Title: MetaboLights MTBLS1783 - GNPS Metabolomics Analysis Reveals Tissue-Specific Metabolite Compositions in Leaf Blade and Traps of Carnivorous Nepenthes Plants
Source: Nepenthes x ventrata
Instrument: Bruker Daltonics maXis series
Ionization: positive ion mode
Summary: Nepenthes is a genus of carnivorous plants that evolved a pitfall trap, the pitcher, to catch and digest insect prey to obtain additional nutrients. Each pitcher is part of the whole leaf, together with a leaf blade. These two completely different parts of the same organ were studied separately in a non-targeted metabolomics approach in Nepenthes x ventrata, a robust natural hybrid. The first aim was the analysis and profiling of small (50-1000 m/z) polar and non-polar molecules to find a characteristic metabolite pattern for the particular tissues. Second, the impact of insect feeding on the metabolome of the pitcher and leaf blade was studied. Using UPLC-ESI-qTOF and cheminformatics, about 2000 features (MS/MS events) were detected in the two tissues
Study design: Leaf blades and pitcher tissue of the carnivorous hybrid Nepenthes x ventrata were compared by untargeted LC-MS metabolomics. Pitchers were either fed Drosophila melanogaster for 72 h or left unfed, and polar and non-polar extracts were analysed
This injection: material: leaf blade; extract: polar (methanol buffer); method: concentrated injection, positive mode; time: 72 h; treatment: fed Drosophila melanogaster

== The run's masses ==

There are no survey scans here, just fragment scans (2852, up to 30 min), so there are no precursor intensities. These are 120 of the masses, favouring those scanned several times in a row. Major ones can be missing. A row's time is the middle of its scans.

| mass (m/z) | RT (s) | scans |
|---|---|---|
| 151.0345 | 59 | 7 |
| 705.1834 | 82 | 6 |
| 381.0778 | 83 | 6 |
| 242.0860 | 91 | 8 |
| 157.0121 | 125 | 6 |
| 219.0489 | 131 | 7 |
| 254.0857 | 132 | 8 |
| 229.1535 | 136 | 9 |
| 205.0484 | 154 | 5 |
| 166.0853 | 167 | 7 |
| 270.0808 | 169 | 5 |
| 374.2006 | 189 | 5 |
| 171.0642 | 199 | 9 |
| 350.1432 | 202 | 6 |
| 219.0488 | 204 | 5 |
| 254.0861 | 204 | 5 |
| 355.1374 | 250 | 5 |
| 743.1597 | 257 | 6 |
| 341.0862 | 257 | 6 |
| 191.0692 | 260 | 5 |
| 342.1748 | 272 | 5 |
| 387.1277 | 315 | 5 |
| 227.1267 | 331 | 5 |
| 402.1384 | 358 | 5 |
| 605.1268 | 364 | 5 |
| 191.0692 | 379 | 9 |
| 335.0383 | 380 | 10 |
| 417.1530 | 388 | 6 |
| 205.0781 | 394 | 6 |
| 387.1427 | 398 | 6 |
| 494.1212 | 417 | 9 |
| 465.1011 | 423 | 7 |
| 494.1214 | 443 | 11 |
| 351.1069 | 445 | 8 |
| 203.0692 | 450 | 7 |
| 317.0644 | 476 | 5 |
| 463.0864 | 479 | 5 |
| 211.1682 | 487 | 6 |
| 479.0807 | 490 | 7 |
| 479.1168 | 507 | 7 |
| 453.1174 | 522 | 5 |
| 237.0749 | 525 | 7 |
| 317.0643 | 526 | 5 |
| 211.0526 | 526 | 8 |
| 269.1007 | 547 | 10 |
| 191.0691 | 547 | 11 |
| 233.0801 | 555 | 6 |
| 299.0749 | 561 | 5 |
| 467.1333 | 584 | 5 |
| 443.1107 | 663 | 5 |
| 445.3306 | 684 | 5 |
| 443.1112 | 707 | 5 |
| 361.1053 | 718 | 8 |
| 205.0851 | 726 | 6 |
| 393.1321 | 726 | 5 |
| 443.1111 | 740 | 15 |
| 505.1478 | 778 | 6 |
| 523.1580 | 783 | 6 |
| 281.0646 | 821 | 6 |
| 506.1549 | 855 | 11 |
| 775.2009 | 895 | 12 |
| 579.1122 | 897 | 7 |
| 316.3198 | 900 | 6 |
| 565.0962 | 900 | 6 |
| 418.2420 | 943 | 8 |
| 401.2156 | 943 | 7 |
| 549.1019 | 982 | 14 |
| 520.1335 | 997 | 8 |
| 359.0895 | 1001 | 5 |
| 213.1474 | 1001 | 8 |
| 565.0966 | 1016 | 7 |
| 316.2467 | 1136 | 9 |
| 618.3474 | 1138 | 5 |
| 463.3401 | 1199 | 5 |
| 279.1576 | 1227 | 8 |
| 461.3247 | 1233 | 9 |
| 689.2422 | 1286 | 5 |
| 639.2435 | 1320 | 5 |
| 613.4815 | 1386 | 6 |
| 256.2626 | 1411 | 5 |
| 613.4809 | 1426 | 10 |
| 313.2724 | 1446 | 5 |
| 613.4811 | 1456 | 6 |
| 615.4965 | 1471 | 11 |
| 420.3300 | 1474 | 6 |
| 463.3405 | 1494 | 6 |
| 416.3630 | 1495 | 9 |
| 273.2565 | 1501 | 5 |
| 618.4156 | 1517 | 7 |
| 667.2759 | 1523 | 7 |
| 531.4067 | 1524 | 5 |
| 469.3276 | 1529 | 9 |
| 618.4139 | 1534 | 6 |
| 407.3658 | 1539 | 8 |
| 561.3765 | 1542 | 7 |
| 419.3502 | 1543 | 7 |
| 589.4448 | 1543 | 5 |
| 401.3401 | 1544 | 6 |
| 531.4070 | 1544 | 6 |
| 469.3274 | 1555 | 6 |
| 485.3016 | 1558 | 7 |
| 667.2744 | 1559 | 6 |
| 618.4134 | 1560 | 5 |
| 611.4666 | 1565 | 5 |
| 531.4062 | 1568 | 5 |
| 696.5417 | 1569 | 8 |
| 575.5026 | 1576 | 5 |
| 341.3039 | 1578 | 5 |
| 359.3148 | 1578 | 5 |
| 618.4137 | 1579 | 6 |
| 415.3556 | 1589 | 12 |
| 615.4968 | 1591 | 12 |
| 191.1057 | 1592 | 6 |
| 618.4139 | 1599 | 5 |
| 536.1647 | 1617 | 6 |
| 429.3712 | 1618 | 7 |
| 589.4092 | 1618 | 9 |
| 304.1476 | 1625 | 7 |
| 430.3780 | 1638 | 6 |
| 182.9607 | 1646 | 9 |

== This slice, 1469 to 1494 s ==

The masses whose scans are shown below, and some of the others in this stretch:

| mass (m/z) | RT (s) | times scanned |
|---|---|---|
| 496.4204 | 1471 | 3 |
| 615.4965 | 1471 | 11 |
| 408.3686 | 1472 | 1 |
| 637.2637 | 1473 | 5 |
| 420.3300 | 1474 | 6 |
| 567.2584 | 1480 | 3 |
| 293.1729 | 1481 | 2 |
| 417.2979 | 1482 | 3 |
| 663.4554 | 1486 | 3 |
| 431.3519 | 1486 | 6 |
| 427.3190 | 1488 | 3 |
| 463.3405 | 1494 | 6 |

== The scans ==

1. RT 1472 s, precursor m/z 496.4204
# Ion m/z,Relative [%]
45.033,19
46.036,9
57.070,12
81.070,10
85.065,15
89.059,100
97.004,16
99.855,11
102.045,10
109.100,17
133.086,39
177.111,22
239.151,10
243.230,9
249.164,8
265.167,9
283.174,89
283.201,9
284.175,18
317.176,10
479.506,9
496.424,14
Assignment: Best ion formula, uncertain: C26H58NO7+.
Structure candidates for C26H54O7 [M+NH4]+, most likely first: 3,6,9,12,15,18-Hexaoxadotriacontan-1-ol, CCCCCCCCCCCCCCOCCOCCOCCOCCOCCOCCO 0.17; CCCCCCCCCCCCC(C)OCCOCCOCCOCCOCCOCCO (in silico) 0.07; not listed 0.76
Peak assignments: m/z 45.033 C2H5O+; m/z 57.070 C4H9+; m/z 81.070 C6H9+; m/z 85.065 C5H9O+; m/z 102.045 C8H6+•; m/z 109.100 C8H13+; m/z 243.230 C15H31O2+; m/z 283.174 C12H27O7+; m/z 496.424 C26H58NO7+ (precursor)

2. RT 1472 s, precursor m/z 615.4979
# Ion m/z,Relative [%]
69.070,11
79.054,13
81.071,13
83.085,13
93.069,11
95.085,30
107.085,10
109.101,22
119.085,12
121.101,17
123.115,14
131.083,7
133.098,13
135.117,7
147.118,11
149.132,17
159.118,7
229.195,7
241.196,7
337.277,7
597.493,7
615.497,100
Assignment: C39H67O5+; most likely C39H66O5 as [M+H]+. No structure assigned. Class: Glycerolipids. This scan alone may not settle the call.
Peak assignments: m/z 69.070 C5H9+; m/z 79.054 C6H7+; m/z 83.085 C6H11+; m/z 93.069 C7H9+; m/z 95.085 C7H11+; m/z 107.085 C8H11+; m/z 109.101 C8H13+; m/z 119.085 C9H11+; m/z 121.101 C9H13+; m/z 135.117 C10H15+; m/z 149.132 C11H17+; m/z 229.195 C17H25+; m/z 241.196 C18H25+; m/z 615.497 C39H67O5+ (precursor)

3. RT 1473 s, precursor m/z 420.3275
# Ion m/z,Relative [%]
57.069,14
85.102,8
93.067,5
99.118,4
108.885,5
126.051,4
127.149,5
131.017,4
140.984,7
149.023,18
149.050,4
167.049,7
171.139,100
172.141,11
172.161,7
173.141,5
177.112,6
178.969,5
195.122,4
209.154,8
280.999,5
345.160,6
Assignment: Ion formula C22H46NO6+; adduct and structure open. This scan alone may not settle the call.

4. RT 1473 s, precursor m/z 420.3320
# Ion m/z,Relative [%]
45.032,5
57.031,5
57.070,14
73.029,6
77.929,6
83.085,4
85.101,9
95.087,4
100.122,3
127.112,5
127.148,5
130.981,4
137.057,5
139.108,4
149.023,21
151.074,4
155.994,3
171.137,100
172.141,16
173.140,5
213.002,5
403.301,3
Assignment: Tentatively Span 40, CCCCCCCCCCCCCCCC(=O)OCC(O)C1OCC(O)C1O or a related isomer (C22H42O6, [M+NH4]+). This scan alone may not settle the call.
Peak assignments: m/z 57.070 C4H9+; m/z 73.029 C3H5O2+; m/z 85.101 C6H13+; m/z 127.112 C8H15O+; m/z 127.148 C9H19+; m/z 171.137 C10H19O2+

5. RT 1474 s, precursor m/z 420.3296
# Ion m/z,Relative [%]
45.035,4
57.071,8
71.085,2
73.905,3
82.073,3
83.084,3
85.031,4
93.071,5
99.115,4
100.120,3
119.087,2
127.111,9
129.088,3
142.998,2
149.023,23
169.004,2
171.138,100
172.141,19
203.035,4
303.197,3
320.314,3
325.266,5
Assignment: Tentatively Span 40, CCCCCCCCCCCCCCCC(=O)OCC(O)C1OCC(O)C1O or a related isomer (C22H42O6, [M+NH4]+). This scan alone may not settle the call.
Peak assignments: m/z 57.071 C4H9+; m/z 127.111 C8H15O+; m/z 171.138 C10H19O2+

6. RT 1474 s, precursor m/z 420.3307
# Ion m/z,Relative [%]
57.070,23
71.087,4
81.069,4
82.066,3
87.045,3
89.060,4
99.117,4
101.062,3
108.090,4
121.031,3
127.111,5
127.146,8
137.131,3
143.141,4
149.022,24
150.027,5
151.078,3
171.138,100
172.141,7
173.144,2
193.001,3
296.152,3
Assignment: Tentatively Span 40, CCCCCCCCCCCCCCCC(=O)OCC(O)C1OCC(O)C1O or a related isomer (C22H42O6, [M+NH4]+).
Structure candidates for C22H42O6 [M+NH4]+, most likely first: Span 40, CCCCCCCCCCCCCCCC(=O)OCC(O)C1OCC(O)C1O 0.34; Triethylene glycol bis(2-ethylhexanoate), CCCCC(CC)C(=O)OCCOCCOCCOC(=O)C(CC)CCCC 0.05; not listed 0.61
Peak assignments: m/z 57.070 C4H9+; m/z 81.069 C6H9+; m/z 99.117 C7H15+; m/z 127.111 C8H15O+; m/z 171.138 C10H19O2+

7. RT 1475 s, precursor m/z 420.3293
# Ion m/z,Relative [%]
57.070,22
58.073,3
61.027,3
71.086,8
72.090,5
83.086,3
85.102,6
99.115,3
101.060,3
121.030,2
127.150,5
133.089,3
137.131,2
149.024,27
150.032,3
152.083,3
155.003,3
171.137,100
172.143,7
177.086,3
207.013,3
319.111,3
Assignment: C22H46NO6+; most likely C22H42O6 as [M+NH4]+. No structure assigned.
Structure candidates for C22H42O6 [M+NH4]+, most likely first: Triethylene glycol bis(2-ethylhexanoate), CCCCC(CC)C(=O)OCCOCCOCCOC(=O)C(CC)CCCC 0.41; not listed 0.59
Peak assignments: m/z 57.070 C4H9+; m/z 71.086 C5H11+; m/z 85.102 C6H13+; m/z 171.137 C10H19O2+

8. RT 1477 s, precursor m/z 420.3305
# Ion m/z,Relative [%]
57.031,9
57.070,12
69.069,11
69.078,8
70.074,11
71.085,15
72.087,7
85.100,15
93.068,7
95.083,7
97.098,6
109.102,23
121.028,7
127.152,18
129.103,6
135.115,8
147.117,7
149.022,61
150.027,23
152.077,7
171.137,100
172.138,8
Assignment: Best ion formula, uncertain: C22H46NO6+.
Structure candidates for C22H42O6 [M+NH4]+, most likely first: Span 40, CCCCCCCCCCCCCCCC(=O)OCC(O)C1OCC(O)C1O 0.25; Triethylene glycol bis(2-ethylhexanoate), CCCCC(CC)C(=O)OCCOCCOCCOC(=O)C(CC)CCCC 0.09; not listed 0.66
Peak assignments: m/z 57.070 C4H9+; m/z 71.085 C5H11+; m/z 85.100 C6H13+; m/z 109.102 C8H13+; m/z 121.028 C7H5O2+; m/z 147.117 C11H15+; m/z 171.137 C10H19O2+

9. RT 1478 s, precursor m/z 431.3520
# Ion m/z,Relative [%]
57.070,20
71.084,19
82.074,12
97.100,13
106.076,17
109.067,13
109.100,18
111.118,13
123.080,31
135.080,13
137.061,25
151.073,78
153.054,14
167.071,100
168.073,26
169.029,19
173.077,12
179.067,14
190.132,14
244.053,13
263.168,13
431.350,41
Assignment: Ion formula C28H47O3+; adduct and structure open. This scan alone may not settle the call. Much of the strong signal is not assigned to this ion.

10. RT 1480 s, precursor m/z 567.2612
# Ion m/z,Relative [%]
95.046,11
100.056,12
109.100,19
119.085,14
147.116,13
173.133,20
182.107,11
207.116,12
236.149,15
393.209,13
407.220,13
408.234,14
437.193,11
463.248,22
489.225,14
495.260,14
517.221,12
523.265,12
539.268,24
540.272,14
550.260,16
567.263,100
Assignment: Best ion formula, uncertain: C29H43O9S+. This scan alone may not settle the call.
Peak assignments: m/z 109.100 C8H13+; m/z 119.085 C9H11+; m/z 147.116 C11H15+; m/z 207.116 C16H15+; m/z 407.220 C26H31O4+; m/z 437.193 C26H29O6+; m/z 517.221 C28H37O7S+; m/z 539.268 C28H43O8S+ (loss of CO); m/z 550.260 C29H42O8S+•; m/z 567.263 C29H43O9S+ (precursor)

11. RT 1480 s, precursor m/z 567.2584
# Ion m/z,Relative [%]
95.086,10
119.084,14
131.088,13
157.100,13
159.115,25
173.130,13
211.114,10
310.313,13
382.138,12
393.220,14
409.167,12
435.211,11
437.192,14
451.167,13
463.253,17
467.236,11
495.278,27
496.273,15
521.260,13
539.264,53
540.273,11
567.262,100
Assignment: Best ion formula, uncertain: C29H43O9S+. This scan alone may not settle the call.

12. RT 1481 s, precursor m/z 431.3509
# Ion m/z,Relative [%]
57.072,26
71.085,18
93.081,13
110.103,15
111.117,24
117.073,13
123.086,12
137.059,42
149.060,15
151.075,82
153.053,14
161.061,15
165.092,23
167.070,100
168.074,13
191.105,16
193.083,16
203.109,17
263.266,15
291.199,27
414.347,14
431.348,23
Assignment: Best ion formula, uncertain: C28H47O3+.
Peak assignments: m/z 71.085 C5H11+; m/z 111.117 C8H15+; m/z 137.059 C8H9O2+; m/z 149.060 C9H9O2+; m/z 151.075 C9H11O2+; m/z 153.053 C8H9O3+; m/z 167.070 C9H11O3+; m/z 414.347 C28H46O2+•; m/z 431.348 C28H47O3+ (precursor)

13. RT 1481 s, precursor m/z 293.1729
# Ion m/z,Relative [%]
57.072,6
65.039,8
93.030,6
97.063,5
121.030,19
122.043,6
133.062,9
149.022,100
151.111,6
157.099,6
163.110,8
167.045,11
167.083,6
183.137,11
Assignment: C17H25O4+; most likely C17H24O4 as [M+H]+. No structure assigned. Class: Benzene and substituted derivatives. This scan alone may not settle the call.
Structure candidates for C17H24O4 [M+H]+, most likely first: monoisononyl phthalate, CC(C)CCCCCCOC(=O)c1ccccc1C(=O)O 0.09; 2-nonoxycarbonylbenzoic acid, CCCCCCCCCOC(=O)c1ccccc1C(=O)O 0.07; 1-O-butyl 2-O-pentyl benzene-1,2-dicarboxylate, CCCCCOC(=O)c1ccccc1C(=O)OCCCC 0.04; 2-(2-methyloctoxycarbonyl)benzoic acid, CCCCCCC(C)COC(=O)c1ccccc1C(=O)O 0.03; not listed 0.77
Peak assignments: m/z 65.039 C5H5+; m/z 149.022 C8H5O3+; m/z 151.111 C10H15O+; m/z 183.137 C11H19O2+

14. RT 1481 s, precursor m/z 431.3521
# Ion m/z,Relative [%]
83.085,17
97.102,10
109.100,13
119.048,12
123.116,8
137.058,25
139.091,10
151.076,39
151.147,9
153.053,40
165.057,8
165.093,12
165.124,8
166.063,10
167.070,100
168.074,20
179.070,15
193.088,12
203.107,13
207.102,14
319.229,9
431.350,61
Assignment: Best ion formula, uncertain: C28H47O3+. This scan alone may not settle the call.
Peak assignments: m/z 83.085 C6H11+; m/z 97.102 C7H13+; m/z 109.100 C8H13+; m/z 119.048 C8H7O+; m/z 123.116 C9H15+; m/z 151.147 C11H19+; m/z 167.070 C9H11O3+; m/z 179.070 C10H11O3+; m/z 203.107 C13H15O2+; m/z 207.102 C12H15O3+; m/z 431.350 C28H47O3+ (precursor)

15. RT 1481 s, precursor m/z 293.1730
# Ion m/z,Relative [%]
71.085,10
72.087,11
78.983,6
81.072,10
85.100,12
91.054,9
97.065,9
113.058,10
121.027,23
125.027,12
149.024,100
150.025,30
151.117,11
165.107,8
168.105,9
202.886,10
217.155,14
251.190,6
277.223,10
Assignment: Best ion formula, uncertain: C17H25O4+. This scan alone may not settle the call.

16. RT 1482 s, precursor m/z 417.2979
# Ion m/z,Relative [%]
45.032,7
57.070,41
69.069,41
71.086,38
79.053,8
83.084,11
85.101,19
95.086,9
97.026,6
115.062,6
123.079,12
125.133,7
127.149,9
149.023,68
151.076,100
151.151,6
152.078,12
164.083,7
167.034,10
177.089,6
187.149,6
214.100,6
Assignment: Best ion formula, uncertain: C26H41O4+.
Peak assignments: m/z 57.070 C4H9+; m/z 69.069 C5H9+; m/z 71.086 C5H11+; m/z 85.101 C6H13+; m/z 95.086 C7H11+; m/z 125.133 C9H17+; m/z 127.149 C9H19+; m/z 149.023 C8H5O3+; m/z 151.076 C9H11O2+; m/z 167.034 C8H7O4+; m/z 187.149 C14H19+

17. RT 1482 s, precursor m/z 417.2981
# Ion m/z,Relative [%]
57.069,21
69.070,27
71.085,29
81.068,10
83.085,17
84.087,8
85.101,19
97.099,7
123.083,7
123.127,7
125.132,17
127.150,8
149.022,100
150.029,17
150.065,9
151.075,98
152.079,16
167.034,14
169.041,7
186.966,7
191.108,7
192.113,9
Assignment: Best ion formula, uncertain: C26H41O4+.
Peak assignments: m/z 57.069 C4H9+; m/z 69.070 C5H9+; m/z 71.085 C5H11+; m/z 83.085 C6H11+; m/z 85.101 C6H13+; m/z 125.132 C9H17+; m/z 149.022 C8H5O3+; m/z 151.075 C9H11O2+; m/z 167.034 C8H7O4+

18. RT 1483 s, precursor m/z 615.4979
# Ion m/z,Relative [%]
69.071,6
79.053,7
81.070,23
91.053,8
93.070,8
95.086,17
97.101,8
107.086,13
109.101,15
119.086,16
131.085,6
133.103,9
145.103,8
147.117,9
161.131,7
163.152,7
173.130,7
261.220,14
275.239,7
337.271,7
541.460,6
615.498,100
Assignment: C39H67O5+; most likely C39H66O5 as [M+H]+. No structure assigned. Class: Glycerolipids.
Peak assignments: m/z 69.071 C5H9+; m/z 79.053 C6H7+; m/z 81.070 C6H9+; m/z 93.070 C7H9+; m/z 95.086 C7H11+; m/z 97.101 C7H13+; m/z 107.086 C8H11+; m/z 109.101 C8H13+; m/z 119.086 C9H11+; m/z 131.085 C10H11+; m/z 147.117 C11H15+; m/z 161.131 C12H17+; m/z 261.220 C18H29O+; m/z 337.271 C21H37O3+; m/z 541.460 C36H61O3+ (loss of C3H6O2); m/z 615.498 C39H67O5+ (precursor)

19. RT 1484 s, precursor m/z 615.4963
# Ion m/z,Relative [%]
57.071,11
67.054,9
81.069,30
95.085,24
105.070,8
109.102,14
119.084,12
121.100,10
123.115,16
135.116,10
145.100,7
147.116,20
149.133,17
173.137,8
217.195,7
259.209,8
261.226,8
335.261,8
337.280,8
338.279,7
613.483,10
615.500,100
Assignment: C39H67O5+; most likely C39H66O5 as [M+H]+. No structure assigned. This scan alone may not settle the call.
Peak assignments: m/z 57.071 C4H9+; m/z 67.054 C5H7+; m/z 81.069 C6H9+; m/z 95.085 C7H11+; m/z 105.070 C8H9+; m/z 109.102 C8H13+; m/z 121.100 C9H13+; m/z 135.116 C10H15+; m/z 145.100 C11H13+; m/z 147.116 C11H15+; m/z 149.133 C11H17+; m/z 217.195 C16H25+; m/z 615.500 C39H67O5+ (precursor)

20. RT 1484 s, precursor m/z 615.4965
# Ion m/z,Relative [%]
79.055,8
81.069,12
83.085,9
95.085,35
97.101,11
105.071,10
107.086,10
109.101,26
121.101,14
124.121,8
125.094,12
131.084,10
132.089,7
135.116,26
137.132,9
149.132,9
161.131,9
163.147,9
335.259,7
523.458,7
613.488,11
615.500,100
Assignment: C39H67O5+; most likely C39H66O5 as [M+H]+. No structure assigned.
Peak assignments: m/z 81.069 C6H9+; m/z 83.085 C6H11+; m/z 95.085 C7H11+; m/z 97.101 C7H13+; m/z 109.101 C8H13+; m/z 121.101 C9H13+; m/z 131.084 C10H11+; m/z 135.116 C10H15+; m/z 137.132 C10H17+; m/z 149.132 C11H17+; m/z 163.147 C12H19+; m/z 335.259 C21H35O3+; m/z 615.500 C39H67O5+ (precursor)

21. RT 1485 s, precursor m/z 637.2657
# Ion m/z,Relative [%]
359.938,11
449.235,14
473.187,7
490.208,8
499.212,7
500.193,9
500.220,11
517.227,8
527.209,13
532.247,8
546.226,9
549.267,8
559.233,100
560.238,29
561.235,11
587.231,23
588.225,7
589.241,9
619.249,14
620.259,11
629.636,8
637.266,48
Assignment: Best ion formula, uncertain: C36H37N4O7+. This scan alone may not settle the call.
Peak assignments: m/z 449.235 C29H29N4O+; m/z 500.220 C34H30NO3+; m/z 527.209 C33H27N4O3+; m/z 532.247 C35H34NO4+; m/z 546.226 C35H32NO5+ (loss of CH5N3O2); m/z 559.233 C34H31N4O4+ (loss of C2H6O3); m/z 587.231 C35H31N4O5+; m/z 589.241 C35H33N4O5+ (loss of CH4O2); m/z 620.259 C36H36N4O6+•; m/z 637.266 C36H37N4O7+ (precursor)

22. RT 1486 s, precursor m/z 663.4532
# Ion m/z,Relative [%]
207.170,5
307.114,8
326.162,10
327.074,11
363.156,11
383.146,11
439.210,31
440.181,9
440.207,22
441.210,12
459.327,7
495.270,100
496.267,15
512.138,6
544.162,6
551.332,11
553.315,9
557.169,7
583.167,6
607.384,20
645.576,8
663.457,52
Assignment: Ion formula C42H64O4P+; adduct and structure open. This scan alone may not settle the call.

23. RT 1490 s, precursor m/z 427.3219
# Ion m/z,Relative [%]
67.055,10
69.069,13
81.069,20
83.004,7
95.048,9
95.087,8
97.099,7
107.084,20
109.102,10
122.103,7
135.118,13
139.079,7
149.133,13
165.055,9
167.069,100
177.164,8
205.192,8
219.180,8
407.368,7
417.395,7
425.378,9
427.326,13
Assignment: By mass alone: 149.133 C11H17+, 135.118 C10H15+, 81.069 C6H9+, 69.069 C5H9+, 67.055 C5H7+. No confident formula. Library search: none.

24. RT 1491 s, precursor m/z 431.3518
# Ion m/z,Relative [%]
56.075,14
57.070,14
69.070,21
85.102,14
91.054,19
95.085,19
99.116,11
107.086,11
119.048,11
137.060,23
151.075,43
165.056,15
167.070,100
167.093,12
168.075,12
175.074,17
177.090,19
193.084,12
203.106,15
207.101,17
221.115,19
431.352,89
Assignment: Ion formula C28H47O3+; adduct and structure open. This scan alone may not settle the call.
Peak assignments: m/z 57.070 C4H9+; m/z 69.070 C5H9+; m/z 85.102 C6H13+; m/z 91.054 C7H7+; m/z 95.085 C7H11+; m/z 99.116 C7H15+; m/z 107.086 C8H11+; m/z 119.048 C8H7O+; m/z 137.060 C8H9O2+; m/z 151.075 C9H11O2+; m/z 167.070 C9H11O3+; m/z 175.074 C11H11O2+; m/z 177.090 C11H13O2+; m/z 193.084 C11H13O3+; m/z 203.106 C13H15O2+; m/z 207.101 C12H15O3+; m/z 221.115 C13H17O3+; m/z 431.352 C28H47O3+ (precursor)

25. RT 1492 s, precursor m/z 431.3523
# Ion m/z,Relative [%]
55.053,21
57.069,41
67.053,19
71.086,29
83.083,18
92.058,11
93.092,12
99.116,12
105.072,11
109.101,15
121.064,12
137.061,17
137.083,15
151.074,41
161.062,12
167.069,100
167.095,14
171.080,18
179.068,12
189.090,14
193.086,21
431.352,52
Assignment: Best ion formula, uncertain: C28H47O3+. This scan alone may not settle the call.
Peak assignments: m/z 55.053 C4H7+; m/z 57.069 C4H9+; m/z 71.086 C5H11+; m/z 99.116 C7H15+; m/z 109.101 C8H13+; m/z 121.064 C8H9O+; m/z 151.074 C9H11O2+; m/z 167.069 C9H11O3+; m/z 171.080 C12H11O+; m/z 189.090 C12H13O2+; m/z 193.086 C11H13O3+; m/z 431.352 C28H47O3+ (precursor)

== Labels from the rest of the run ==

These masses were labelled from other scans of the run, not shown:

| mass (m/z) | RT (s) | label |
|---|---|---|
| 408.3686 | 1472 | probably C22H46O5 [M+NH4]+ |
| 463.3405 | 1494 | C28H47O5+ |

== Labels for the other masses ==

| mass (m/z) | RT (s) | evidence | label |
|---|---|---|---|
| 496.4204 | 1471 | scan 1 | tentatively C26H58NO7+ |
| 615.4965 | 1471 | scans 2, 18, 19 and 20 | probably C39H66O5 [M+H]+ |
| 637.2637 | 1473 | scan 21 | tentatively C36H37N4O7+ |
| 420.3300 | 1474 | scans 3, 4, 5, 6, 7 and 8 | tentatively Span 40 or an isomer, C22H42O6 [M+NH4]+, usually a lab contaminant |
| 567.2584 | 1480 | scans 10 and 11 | tentatively C29H43O9S+ |
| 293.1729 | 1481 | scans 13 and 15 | probably C17H24O4 [M+H]+ |
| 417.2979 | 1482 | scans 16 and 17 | tentatively C26H41O4+ |
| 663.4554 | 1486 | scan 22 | probably C42H64O4P+ |
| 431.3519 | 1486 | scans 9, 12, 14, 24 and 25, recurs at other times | probably C28H47O3+ (the spectrum may be mixed) (perhaps background, or a peak's tail) |
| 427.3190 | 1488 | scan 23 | unknown |